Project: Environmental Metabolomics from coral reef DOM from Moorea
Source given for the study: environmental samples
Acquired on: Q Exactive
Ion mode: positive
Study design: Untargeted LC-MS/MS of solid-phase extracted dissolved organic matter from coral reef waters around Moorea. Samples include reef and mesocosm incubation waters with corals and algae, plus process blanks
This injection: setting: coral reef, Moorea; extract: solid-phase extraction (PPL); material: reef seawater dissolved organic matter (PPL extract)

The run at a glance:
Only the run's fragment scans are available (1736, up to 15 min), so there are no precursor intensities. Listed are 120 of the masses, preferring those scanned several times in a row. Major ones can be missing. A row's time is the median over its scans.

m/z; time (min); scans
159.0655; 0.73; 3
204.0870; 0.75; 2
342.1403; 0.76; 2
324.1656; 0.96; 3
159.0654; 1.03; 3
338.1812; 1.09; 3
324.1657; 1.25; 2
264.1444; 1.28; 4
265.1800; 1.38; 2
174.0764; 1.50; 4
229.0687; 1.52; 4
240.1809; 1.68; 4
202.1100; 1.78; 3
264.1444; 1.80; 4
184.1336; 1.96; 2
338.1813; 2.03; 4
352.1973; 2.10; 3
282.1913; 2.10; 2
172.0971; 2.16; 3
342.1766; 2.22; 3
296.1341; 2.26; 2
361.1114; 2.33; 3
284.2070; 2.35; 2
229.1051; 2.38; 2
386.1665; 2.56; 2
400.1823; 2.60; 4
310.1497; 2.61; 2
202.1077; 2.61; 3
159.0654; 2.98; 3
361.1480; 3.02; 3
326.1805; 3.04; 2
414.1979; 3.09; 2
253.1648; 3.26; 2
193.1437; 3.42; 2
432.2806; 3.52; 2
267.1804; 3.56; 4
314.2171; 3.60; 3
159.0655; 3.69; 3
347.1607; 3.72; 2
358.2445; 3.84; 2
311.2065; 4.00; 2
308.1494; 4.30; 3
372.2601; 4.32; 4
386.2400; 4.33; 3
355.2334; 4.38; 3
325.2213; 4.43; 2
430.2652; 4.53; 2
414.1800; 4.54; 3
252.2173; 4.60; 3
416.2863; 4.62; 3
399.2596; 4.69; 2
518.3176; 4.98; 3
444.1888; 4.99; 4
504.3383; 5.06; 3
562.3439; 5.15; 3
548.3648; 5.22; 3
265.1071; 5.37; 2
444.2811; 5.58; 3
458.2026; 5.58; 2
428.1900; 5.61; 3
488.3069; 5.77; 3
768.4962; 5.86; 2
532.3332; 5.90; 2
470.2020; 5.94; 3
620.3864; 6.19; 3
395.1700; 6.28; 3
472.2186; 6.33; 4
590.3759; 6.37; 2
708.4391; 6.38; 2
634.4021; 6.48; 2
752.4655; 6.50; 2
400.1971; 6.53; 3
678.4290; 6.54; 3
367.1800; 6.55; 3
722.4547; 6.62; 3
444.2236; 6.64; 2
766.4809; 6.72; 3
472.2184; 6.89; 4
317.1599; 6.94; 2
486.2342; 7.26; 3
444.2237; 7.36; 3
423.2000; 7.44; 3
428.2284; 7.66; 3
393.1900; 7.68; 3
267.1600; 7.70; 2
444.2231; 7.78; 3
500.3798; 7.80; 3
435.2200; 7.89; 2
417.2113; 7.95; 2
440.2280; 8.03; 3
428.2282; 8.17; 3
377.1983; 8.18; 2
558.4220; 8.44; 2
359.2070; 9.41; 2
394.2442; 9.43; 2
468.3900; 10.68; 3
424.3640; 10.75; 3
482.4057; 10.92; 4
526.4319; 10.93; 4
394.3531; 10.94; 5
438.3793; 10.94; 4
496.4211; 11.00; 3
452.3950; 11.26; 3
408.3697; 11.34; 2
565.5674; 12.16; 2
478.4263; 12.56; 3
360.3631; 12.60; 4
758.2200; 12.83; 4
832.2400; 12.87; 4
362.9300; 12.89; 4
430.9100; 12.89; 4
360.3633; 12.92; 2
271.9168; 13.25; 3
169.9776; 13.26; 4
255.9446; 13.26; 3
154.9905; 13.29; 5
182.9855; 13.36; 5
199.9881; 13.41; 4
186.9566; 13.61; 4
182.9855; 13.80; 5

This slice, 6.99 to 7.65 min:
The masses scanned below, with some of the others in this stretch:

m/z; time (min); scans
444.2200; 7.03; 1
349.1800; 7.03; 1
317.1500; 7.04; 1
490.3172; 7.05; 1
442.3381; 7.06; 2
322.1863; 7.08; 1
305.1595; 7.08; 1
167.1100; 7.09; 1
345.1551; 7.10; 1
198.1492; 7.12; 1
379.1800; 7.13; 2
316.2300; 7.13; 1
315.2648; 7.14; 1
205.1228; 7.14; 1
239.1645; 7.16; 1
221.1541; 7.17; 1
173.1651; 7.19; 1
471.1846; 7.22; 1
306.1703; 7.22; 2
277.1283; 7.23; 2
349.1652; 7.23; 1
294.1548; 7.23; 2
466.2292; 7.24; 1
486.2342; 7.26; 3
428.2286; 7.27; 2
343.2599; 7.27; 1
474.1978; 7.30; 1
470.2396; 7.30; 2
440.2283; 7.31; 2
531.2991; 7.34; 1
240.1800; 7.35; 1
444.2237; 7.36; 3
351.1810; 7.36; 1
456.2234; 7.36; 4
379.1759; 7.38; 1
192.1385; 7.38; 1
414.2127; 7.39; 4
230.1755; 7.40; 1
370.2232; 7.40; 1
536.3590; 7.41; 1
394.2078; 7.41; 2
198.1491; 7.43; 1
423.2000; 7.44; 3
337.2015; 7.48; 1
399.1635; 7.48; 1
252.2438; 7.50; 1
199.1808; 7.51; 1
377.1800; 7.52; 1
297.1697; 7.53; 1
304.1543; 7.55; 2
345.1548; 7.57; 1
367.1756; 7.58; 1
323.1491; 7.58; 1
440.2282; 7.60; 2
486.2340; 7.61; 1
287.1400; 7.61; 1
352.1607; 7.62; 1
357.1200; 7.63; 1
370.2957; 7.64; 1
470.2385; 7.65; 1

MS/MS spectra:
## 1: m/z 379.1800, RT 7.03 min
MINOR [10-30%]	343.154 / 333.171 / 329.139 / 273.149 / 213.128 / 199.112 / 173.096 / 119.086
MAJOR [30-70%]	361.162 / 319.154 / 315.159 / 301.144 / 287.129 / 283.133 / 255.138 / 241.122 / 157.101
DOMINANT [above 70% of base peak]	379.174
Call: Probably not a sample metabolite as such: calcium adduct ion, CaC16H34NO4Cl+. Estimated probability 0.55.

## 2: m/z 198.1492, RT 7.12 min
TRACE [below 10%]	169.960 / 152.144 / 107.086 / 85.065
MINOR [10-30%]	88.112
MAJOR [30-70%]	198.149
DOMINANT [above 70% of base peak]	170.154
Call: Ion formula C11H20NO2+; adduct and structure open. Possibly formed in the source. Estimated probability 1.00.
Assigned peaks:
  198.149 precursor
  170.154 C10H20NO+
  152.144 C10H18N+
  107.086 C8H11+
  88.112 C5H14N+
  85.065 C5H9O+

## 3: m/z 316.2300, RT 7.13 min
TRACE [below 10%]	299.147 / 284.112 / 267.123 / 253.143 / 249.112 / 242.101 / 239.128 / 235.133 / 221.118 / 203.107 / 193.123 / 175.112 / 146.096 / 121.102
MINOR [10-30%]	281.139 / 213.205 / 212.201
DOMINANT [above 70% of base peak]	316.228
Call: Unassigned.

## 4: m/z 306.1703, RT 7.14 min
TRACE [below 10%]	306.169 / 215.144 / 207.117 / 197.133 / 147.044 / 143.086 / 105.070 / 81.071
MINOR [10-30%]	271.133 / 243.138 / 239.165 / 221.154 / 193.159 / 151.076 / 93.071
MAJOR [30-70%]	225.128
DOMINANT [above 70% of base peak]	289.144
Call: Ion C17H24NO4+, likely [M+NH4]+ of C17H20O4; structure open. Estimated probability 0.97.
Assigned peaks:
  306.169 precursor
  289.144 C17H21O4+
  271.133 C17H19O3+
  243.138 C16H19O2+
  239.165 C14H23O3+
  225.128 C16H17O+
  221.154 C14H21O2+
  215.144 C15H19O+
  207.117 C16H15+
  197.133 C15H17+
  193.159 C13H21O+
  151.076 C9H11O2+
  147.044 C9H7O2+
  143.086 C11H11+
  105.070 C8H9+

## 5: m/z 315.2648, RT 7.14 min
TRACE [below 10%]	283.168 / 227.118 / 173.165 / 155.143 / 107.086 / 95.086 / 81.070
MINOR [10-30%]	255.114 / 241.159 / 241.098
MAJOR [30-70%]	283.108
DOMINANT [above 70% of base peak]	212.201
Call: Ion C17H35N2O3+, likely [M+H]+ of C17H34N2O3; structure open.

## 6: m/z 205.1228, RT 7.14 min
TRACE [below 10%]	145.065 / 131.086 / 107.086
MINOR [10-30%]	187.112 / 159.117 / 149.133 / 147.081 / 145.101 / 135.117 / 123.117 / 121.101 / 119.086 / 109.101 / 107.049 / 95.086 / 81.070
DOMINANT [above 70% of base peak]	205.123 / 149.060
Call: Ion formula C13H17O2+; adduct and structure open. Estimated probability 1.00.
Assigned peaks:
  205.123 precursor
  187.112 C13H15O+
  159.117 C12H15+
  149.133 C11H17+
  149.060 C9H9O2+
  147.081 C10H11O+
  145.101 C11H13+
  145.065 C10H9O+
  135.117 C10H15+
  131.086 C10H11+
  123.117 C9H15+
  121.101 C9H13+
  119.086 C9H11+
  109.101 C8H13+
  107.086 C8H11+
  107.049 C7H7O+
  95.086 C7H11+
  81.070 C6H9+

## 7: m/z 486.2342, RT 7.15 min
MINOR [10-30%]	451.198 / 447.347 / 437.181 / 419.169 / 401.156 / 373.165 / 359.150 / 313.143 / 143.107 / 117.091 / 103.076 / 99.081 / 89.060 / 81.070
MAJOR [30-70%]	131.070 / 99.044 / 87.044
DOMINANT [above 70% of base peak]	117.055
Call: Ion C23H36NO10+, likely [M+NH4]+ of C23H32O10; structure open. Estimated probability 0.95.
Assigned peaks:
  451.198 C23H31O9+
  437.181 C22H29O9+
  419.169 C22H27O8+
  373.165 C21H25O6+
  359.150 C20H23O6+
  143.107 C8H15O2+
  131.070 C6H11O3+
  117.091 C6H13O2+
  117.055 C5H9O3+
  103.076 C5H11O2+
  99.081 C6H11O+
  99.044 C5H7O2+
  89.060 C4H9O2+
  87.044 C4H7O2+
  81.070 C6H9+

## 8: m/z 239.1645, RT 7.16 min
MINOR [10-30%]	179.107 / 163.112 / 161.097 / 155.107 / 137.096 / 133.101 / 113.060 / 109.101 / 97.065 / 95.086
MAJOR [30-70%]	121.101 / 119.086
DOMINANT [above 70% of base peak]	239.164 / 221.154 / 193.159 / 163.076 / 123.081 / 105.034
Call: Ion formula C14H23O3+; adduct and structure open. Estimated probability 1.00.
Assigned peaks:
  239.164 precursor
  221.154 C14H21O2+
  193.159 C13H21O+
  179.107 C11H15O2+
  163.112 C11H15O+
  161.097 C11H13O+
  155.107 C9H15O2+
  137.096 C9H13O+
  133.101 C10H13+
  123.081 C8H11O+
  121.101 C9H13+
  119.086 C9H11+
  113.060 C6H9O2+
  109.101 C8H13+
  105.034 C7H5O+
  97.065 C6H9O+
  95.086 C7H11+

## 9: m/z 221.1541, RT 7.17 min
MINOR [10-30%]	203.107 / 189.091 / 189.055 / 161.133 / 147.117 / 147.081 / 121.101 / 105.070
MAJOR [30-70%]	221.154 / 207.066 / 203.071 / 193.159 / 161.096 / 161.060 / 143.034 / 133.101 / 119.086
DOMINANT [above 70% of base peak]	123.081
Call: Ion formula C14H21O2+; adduct and structure open. Estimated probability 1.00.
Assigned peaks:
  221.154 precursor
  193.159 C13H21O+
  161.133 C12H17+
  161.096 C11H13O+
  147.117 C11H15+
  147.081 C10H11O+
  133.101 C10H13+
  123.081 C8H11O+
  121.101 C9H13+
  119.086 C9H11+
  105.070 C8H9+

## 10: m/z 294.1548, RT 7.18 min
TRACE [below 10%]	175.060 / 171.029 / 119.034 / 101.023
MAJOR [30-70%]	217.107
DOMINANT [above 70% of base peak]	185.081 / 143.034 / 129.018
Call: [M+NH4]+ of C12H20O7; best candidate, uncertain: CCCCOC(=O)CC(O)(CC(=O)OC)C(=O)OC. Estimated probability 0.64. Class: Carboxylic acids and derivatives.
Assigned peaks:
  217.107 C10H17O5+
  185.081 C9H13O4+
  175.060 C7H11O5+
  143.034 C6H7O4+
  129.018 C5H5O4+
  119.034 C4H7O4+
  101.023 C4H5O3+
Structure candidates for C12H20O7 [M+NH4]+, most likely first:
  CCCCOC(=O)CC(O)(CC(=O)OC)C(=O)OC 0.64
  something else 0.36

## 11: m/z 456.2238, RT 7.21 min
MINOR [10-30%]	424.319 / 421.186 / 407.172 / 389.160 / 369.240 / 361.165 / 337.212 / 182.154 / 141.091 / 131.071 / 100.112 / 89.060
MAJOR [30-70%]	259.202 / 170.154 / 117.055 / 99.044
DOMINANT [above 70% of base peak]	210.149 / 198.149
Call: Ion formula C22H34NO9+; adduct and structure open. Estimated probability 0.99.
Assigned peaks:
  421.186 C22H29O8+
  407.172 C21H27O8+
  389.160 C21H25O7+
  361.165 C20H25O6+
  210.149 C12H20NO2+
  198.149 C11H20NO2+
  182.154 C11H20NO+
  170.154 C10H20NO+
  141.091 C8H13O2+
  131.071 C6H11O3+
  117.055 C5H9O3+
  99.044 C5H7O2+
  89.060 C4H9O2+

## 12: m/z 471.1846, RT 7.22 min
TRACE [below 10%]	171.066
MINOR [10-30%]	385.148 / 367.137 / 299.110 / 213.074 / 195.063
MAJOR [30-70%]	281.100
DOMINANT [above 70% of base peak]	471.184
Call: [M+Na]+ of C20H32O11, probably CC(O)CC(=O)OC(C)CC(=O)OC(C)CC(=O)OC(C)CC(=O)OC(C)CC(=O)O. Estimated probability 0.78. Class: Carboxylic acids and derivatives.
Assigned peaks:
  471.184 precursor
  385.148 C16H26NaO9+
  367.137 C16H24NaO8+
  299.110 C12H20NaO7+
  281.100 C12H18NaO6+
  213.074 C8H14NaO5+
  195.063 C8H12NaO4+
  171.066 C8H11O4+
Structure candidates for C20H32O11 [M+Na]+, most likely first:
  CC(O)CC(=O)OC(C)CC(=O)OC(C)CC(=O)OC(C)CC(=O)OC(C)CC(=O)O 0.78
  something else 0.22

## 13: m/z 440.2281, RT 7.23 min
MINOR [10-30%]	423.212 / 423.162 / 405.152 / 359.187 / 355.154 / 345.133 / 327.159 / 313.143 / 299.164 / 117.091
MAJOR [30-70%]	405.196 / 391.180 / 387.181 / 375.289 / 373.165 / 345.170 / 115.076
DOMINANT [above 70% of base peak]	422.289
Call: Ion C22H34NO8+, likely [M+NH4]+ of C22H30O8; structure open. Estimated probability 0.95.
Assigned peaks:
  387.181 C22H27O6+
  373.165 C21H25O6+
  359.187 C21H27O5+
  355.154 C21H23O5+
  345.170 C20H25O5+
  345.133 C19H21O6+
  327.159 C20H23O4+
  313.143 C19H21O4+
  299.164 C19H23O3+
  117.091 C6H13O2+
  115.076 C6H11O2+

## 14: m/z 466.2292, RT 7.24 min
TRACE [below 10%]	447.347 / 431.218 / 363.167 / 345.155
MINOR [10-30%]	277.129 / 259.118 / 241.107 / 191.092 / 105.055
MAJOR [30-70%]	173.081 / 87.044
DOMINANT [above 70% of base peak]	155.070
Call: Elutes with scan 12, and together they fit one molecule, C20H32O11, as [M+Na]+ there and [M+NH4]+ here. [M+NH4]+ of C20H32O11, probably CC(O)CC(=O)OC(C)CC(=O)OC(C)CC(=O)OC(C)CC(=O)OC(C)CC(=O)O. Estimated probability 0.72. Class: Carboxylic acids and derivatives.
Assigned peaks:
  363.167 C16H27O9+
  345.155 C16H25O8+
  277.129 C12H21O7+
  259.118 C12H19O6+
  241.107 C12H17O5+
  191.092 C8H15O5+
  173.081 C8H13O4+
  155.070 C8H11O3+
  105.055 C4H9O3+
  87.044 C4H7O2+
Structure candidates for C20H32O11 [M+NH4]+, most likely first:
  CC(O)CC(=O)OC(C)CC(=O)OC(C)CC(=O)OC(C)CC(=O)OC(C)CC(=O)O 0.72
  something else 0.28

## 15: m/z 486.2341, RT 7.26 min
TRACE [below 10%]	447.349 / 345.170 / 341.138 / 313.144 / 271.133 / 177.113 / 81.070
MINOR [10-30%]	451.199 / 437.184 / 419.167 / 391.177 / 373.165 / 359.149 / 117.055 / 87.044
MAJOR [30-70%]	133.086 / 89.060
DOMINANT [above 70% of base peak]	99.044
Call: Ion C23H36NO10+, likely [M+NH4]+ of C23H32O10; structure open. Estimated probability 0.85.
Assigned peaks:
  451.199 C23H31O9+
  391.177 C21H27O7+
  373.165 C21H25O6+
  359.149 C20H23O6+
  345.170 C20H25O5+
  341.138 C20H21O5+
  177.113 C8H17O4+
  133.086 C6H13O3+
  117.055 C5H9O3+
  99.044 C5H7O2+
  89.060 C4H9O2+
  87.044 C4H7O2+
  81.070 C6H9+

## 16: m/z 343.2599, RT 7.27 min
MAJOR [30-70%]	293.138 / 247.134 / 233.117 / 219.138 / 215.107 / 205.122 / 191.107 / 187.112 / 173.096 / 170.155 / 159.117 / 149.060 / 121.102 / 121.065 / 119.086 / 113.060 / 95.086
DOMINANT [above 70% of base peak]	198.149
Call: Ion C18H35N2O4+, likely [M+H]+ of C18H34N2O4; structure open. Estimated probability 0.89. Class: Fatty Acyls. This scan alone may not settle the call.
Assigned peaks:
  198.149 C11H20NO2+
  187.112 C13H15O+
  173.096 C12H13O+
  170.155 C10H20NO+
  159.117 C12H15+
  149.060 C9H9O2+
  121.102 C9H13+
  121.065 C8H9O+
  119.086 C9H11+
  113.060 C6H9O2+
  95.086 C7H11+

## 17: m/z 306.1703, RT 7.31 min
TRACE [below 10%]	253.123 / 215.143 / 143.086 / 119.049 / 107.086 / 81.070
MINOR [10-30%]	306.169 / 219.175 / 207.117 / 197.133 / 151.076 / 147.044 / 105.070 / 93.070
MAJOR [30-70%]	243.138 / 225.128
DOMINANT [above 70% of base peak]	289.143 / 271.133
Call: Ion C17H24NO4+, likely [M+NH4]+ of C17H20O4; structure open. Estimated probability 0.99.
Assigned peaks:
  306.169 precursor
  289.143 C17H21O4+
  271.133 C17H19O3+
  253.123 C17H17O2+
  243.138 C16H19O2+
  225.128 C16H17O+
  219.175 C15H23O+
  215.143 C15H19O+
  207.117 C16H15+
  197.133 C15H17+
  151.076 C9H11O2+
  147.044 C9H7O2+
  143.086 C11H11+
  119.049 C8H7O+
  107.086 C8H11+
  105.070 C8H9+
  93.070 C7H9+
  81.070 C6H9+

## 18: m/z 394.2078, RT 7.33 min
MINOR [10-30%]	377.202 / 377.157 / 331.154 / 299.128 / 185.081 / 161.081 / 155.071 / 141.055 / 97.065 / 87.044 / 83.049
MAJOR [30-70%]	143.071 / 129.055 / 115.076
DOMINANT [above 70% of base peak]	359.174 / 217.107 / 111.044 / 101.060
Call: Ion C17H32NO9+, likely [M+NH4]+ of C17H28O9; structure open. Estimated probability 0.93. Class: Carboxylic acids and derivatives. This scan alone may not settle the call.
Assigned peaks:
  217.107 C10H17O5+
  185.081 C9H13O4+
  161.081 C7H13O4+
  155.071 C8H11O3+
  143.071 C7H11O3+
  141.055 C7H9O3+
  129.055 C6H9O3+
  115.076 C6H11O2+
  111.044 C6H7O2+
  101.060 C5H9O2+
  97.065 C6H9O+
  87.044 C4H7O2+
  83.049 C5H7O+

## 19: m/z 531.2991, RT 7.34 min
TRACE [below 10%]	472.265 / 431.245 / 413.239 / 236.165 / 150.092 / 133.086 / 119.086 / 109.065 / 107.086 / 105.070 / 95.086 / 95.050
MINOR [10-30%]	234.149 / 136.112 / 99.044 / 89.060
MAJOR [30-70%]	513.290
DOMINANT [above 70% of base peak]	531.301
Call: Precursor loses H2O to 513.290. Small ions: 150.092 C9H12NO+, 136.112 C9H14N+, 133.086 C6H13O3+, 119.086 C9H11+, 109.065 C7H9O+, 107.086 C8H11+, 105.070 C8H9+, 99.044 C5H7O2+, 95.086 C7H11+, 95.050 C6H7O+, 89.060 C4H9O2+. Possible markers: 133.086 (polyethylene glycol unit), 89.060 (polyethylene glycol unit).

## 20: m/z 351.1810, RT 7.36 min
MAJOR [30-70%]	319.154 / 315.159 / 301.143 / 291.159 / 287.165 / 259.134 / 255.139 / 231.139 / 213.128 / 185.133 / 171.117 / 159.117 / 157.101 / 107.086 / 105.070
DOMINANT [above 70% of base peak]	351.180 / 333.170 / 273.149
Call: Ion formula C19H27O6+; adduct and structure open. Estimated probability 1.00.
Assigned peaks:
  351.180 precursor
  333.170 C19H25O5+
  319.154 C18H23O5+
  315.159 C19H23O4+
  301.143 C18H21O4+
  291.159 C17H23O4+
  287.165 C18H23O3+
  273.149 C17H21O3+
  259.134 C16H19O3+
  255.139 C17H19O2+
  213.128 C15H17O+
  185.133 C14H17+
  171.117 C13H15+
  159.117 C12H15+
  157.101 C12H13+
  107.086 C8H11+
  105.070 C8H9+

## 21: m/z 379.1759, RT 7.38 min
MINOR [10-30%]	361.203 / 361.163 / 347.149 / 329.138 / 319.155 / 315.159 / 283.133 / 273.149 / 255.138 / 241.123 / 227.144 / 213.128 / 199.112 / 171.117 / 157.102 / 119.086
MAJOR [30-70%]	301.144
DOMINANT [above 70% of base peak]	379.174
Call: Ion C20H27O7+, likely [M+H]+ of C20H26O7; structure open. Estimated probability 0.91.
Assigned peaks:
  379.174 precursor
  347.149 C19H23O6+
  329.138 C19H21O5+
  319.155 C18H23O5+
  315.159 C19H23O4+
  301.144 C18H21O4+
  283.133 C18H19O3+
  273.149 C17H21O3+
  255.138 C17H19O2+
  241.123 C16H17O2+
  227.144 C16H19O+
  213.128 C15H17O+
  199.112 C14H15O+
  171.117 C13H15+
  157.102 C12H13+
  119.086 C9H11+

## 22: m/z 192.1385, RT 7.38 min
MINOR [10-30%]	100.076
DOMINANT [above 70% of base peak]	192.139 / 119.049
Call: [M+H]+ of C12H17NO; best candidate, uncertain: DEET, CCN(CC)C(=O)c1cccc(C)c1. Estimated probability 0.52. Class: Benzene and substituted derivatives.
Assigned peaks:
  192.139 precursor
  119.049 C8H7O+
  100.076 C5H10NO+
Structure candidates for C12H17NO [M+H]+, most likely first:
  DEET, CCN(CC)C(=O)c1cccc(C)c1 0.52
  something else 0.48

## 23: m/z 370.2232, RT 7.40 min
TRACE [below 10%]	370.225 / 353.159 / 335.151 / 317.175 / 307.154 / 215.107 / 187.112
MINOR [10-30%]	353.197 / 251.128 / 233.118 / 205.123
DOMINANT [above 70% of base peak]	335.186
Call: Ion C19H32NO6+, likely [M+NH4]+ of C19H28O6; structure open. Estimated probability 0.98.
Assigned peaks:
  370.225 precursor
  353.197 C19H29O6+
  335.186 C19H27O5+
  317.175 C19H25O4+
  307.154 C17H23O5+
  251.128 C14H19O4+
  205.123 C13H17O2+
  187.112 C13H15O+

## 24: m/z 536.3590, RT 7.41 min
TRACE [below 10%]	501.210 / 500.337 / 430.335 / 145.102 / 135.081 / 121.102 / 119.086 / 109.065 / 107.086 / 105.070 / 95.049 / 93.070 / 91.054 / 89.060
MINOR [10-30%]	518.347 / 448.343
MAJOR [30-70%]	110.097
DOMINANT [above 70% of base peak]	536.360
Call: Ion formula C30H50NO7+; adduct and structure open. Estimated probability 0.99.
Assigned peaks:
  536.360 precursor
  518.347 C30H48NO6+
  500.337 C30H46NO5+
  448.343 C27H46NO4+
  145.102 C11H13+
  135.081 C9H11O+
  121.102 C9H13+
  119.086 C9H11+
  110.097 C7H12N+
  109.065 C7H9O+
  107.086 C8H11+
  105.070 C8H9+
  95.049 C6H7O+
  93.070 C7H9+
  91.054 C7H7+

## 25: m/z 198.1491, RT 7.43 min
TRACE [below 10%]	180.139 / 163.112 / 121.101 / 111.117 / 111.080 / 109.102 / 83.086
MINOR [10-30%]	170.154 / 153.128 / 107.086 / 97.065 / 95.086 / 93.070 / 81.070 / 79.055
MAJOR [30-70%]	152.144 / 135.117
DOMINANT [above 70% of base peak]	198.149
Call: Ion formula C11H20NO2+; adduct and structure open. Estimated probability 1.00.
Assigned peaks:
  198.149 precursor
  180.139 C11H18NO+
  170.154 C10H20NO+
  163.112 C11H15O+
  153.128 C10H17O+
  152.144 C10H18N+
  135.117 C10H15+
  121.101 C9H13+
  111.117 C8H15+
  111.080 C7H11O+
  109.102 C8H13+
  107.086 C8H11+
  97.065 C6H9O+
  95.086 C7H11+
  93.070 C7H9+
  83.086 C6H11+
  81.070 C6H9+
  79.055 C6H7+

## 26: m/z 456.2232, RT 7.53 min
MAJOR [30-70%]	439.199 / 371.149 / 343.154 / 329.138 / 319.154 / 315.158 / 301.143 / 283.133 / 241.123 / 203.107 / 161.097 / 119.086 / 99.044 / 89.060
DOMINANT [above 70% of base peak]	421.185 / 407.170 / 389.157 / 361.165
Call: Ion C22H34NO9+, likely [M+NH4]+ of C22H30O9; structure open. Estimated probability 0.96.
Assigned peaks:
  439.199 C22H31O9+
  421.185 C22H29O8+
  407.170 C21H27O8+
  371.149 C21H23O6+
  361.165 C20H25O6+
  343.154 C20H23O5+
  329.138 C19H21O5+
  319.154 C18H23O5+
  241.123 C16H17O2+
  203.107 C13H15O2+
  161.097 C11H13O+
  119.086 C9H11+
  99.044 C5H7O2+
  89.060 C4H9O2+

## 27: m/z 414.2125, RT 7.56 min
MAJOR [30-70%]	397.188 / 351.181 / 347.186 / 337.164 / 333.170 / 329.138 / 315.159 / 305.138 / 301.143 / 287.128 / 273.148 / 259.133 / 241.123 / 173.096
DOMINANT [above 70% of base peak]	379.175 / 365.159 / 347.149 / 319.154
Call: Ion C20H32NO8+, likely [M+NH4]+ of C20H28O8; structure open. Estimated probability 0.97.
Assigned peaks:
  397.188 C20H29O8+
  379.175 C20H27O7+
  365.159 C19H25O7+
  351.181 C19H27O6+
  347.149 C19H23O6+
  337.164 C18H25O6+
  333.170 C19H25O5+
  329.138 C19H21O5+
  319.154 C18H23O5+
  315.159 C19H23O4+
  305.138 C17H21O5+
  301.143 C18H21O4+
  287.128 C17H19O4+
  273.148 C17H21O3+
  173.096 C12H13O+

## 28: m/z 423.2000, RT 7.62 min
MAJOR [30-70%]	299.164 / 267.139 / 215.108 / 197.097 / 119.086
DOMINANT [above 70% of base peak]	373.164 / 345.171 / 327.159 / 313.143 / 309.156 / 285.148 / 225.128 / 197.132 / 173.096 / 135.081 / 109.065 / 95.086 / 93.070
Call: Ion C22H31O8+, likely [M+H]+ of C22H30O8; structure open. This scan alone may not settle the call. Estimated probability 0.84.
Assigned peaks:
  373.164 C21H25O6+
  345.171 C20H25O5+
  327.159 C20H23O4+
  313.143 C19H21O4+
  309.156 C13H25O8+
  299.164 C19H23O3+
  285.148 C18H21O3+
  225.128 C16H17O+
  215.108 C14H15O2+
  197.132 C15H17+
  197.097 C14H13O+
  173.096 C12H13O+
  135.081 C9H11O+
  119.086 C9H11+
  109.065 C7H9O+
  95.086 C7H11+
  93.070 C7H9+

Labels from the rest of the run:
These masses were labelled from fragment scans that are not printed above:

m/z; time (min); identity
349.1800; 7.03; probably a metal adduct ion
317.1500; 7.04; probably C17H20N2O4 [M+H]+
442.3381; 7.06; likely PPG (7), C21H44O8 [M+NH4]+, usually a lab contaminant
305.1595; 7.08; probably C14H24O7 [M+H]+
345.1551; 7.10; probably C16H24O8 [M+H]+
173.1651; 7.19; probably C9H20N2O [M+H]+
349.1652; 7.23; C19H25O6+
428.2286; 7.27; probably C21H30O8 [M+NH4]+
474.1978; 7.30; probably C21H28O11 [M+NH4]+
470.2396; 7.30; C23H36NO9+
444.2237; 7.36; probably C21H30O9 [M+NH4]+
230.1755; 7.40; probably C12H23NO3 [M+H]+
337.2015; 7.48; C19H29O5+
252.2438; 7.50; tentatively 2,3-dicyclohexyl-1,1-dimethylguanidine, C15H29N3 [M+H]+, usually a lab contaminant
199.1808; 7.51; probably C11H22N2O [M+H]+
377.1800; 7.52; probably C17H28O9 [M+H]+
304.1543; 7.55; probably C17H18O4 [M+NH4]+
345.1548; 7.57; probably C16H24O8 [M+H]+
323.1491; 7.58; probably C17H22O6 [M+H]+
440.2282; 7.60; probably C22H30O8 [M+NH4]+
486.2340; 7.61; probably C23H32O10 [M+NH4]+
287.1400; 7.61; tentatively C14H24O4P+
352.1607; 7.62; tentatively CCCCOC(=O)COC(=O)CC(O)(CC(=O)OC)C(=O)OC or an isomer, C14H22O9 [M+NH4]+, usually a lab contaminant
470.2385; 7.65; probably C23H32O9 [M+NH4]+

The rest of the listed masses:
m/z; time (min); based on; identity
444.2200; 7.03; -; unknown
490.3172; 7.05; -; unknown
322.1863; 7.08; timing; probably [M+NH4]+ of the molecule that gives 305.1595 (C14H24O7)
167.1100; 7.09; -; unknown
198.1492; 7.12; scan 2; C11H20NO2+
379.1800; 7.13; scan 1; probably a calcium adduct ion
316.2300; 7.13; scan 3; unknown
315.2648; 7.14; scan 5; probably C17H34N2O3 [M+H]+
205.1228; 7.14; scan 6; C13H17O2+
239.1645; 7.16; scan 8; C14H23O3+
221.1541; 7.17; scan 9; C14H21O2+
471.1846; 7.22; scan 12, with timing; probably [M+Na]+ of the molecule that gives 466.2292 (C20H32O11)
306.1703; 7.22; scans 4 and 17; probably C17H20O4 [M+NH4]+
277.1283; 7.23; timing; probably [M+H]+ of the molecule that gives 294.1548 (tentatively CCCCOC(=O)CC(O)(CC(=O)OC)C(=O)OC), usually a lab contaminant
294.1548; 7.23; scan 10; tentatively CCCCOC(=O)CC(O)(CC(=O)OC)C(=O)OC, C12H20O7 [M+NH4]+, usually a lab contaminant
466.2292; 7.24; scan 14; likely CC(O)CC(=O)OC(C)CC(=O)OC(C)CC(=O)OC(C)CC(=O)OC(C)CC(=O)O, C20H32O11 [M+NH4]+
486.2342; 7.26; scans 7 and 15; probably C23H32O10 [M+NH4]+
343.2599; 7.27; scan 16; probably C18H34N2O4 [M+H]+
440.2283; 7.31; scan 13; probably C22H30O8 [M+NH4]+
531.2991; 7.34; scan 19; unknown
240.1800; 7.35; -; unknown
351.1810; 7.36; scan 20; C19H27O6+
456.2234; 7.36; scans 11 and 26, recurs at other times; probably C22H30O9 [M+NH4]+ (perhaps background, or a peak's tail)
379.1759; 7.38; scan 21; probably C20H26O7 [M+H]+
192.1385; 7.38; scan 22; tentatively DEET, C12H17NO [M+H]+
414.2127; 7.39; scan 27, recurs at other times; probably C20H28O8 [M+NH4]+ (perhaps background, or a peak's tail)
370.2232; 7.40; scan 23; probably C19H28O6 [M+NH4]+
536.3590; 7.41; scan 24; C30H50NO7+
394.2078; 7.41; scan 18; probably C17H28O9 [M+NH4]+
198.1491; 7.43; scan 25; C11H20NO2+
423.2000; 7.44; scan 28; probably C22H30O8 [M+H]+
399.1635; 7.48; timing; probably [M+Na]+ of the molecule that gives 394.2078 (C17H28O9)
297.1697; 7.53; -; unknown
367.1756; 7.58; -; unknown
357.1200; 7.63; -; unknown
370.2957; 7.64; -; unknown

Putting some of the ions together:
- At 7.08 min, 2 masses probably come from one molecule, C14H24O7: 305.1595 [M+H]+ and 322.1863 [M+NH4]+.
- At 7.23 min, 2 masses probably come from one molecule, tentatively CCCCOC(=O)CC(O)(CC(=O)OC)C(=O)OC (C12H20O7), usually a lab contaminant: 294.1548 [M+NH4]+ and 277.1283 [M+H]+.
- At 7.24 min, 2 masses probably come from one molecule, likely CC(O)CC(=O)OC(C)CC(=O)OC(C)CC(=O)OC(C)CC(=O)OC(C)CC(=O)O (C20H32O11): 466.2292 [M+NH4]+ and 471.1846 [M+Na]+.
- At 7.41 min, 2 masses probably come from one molecule, C17H28O9: 394.2078 [M+NH4]+ and 399.1635 [M+Na]+.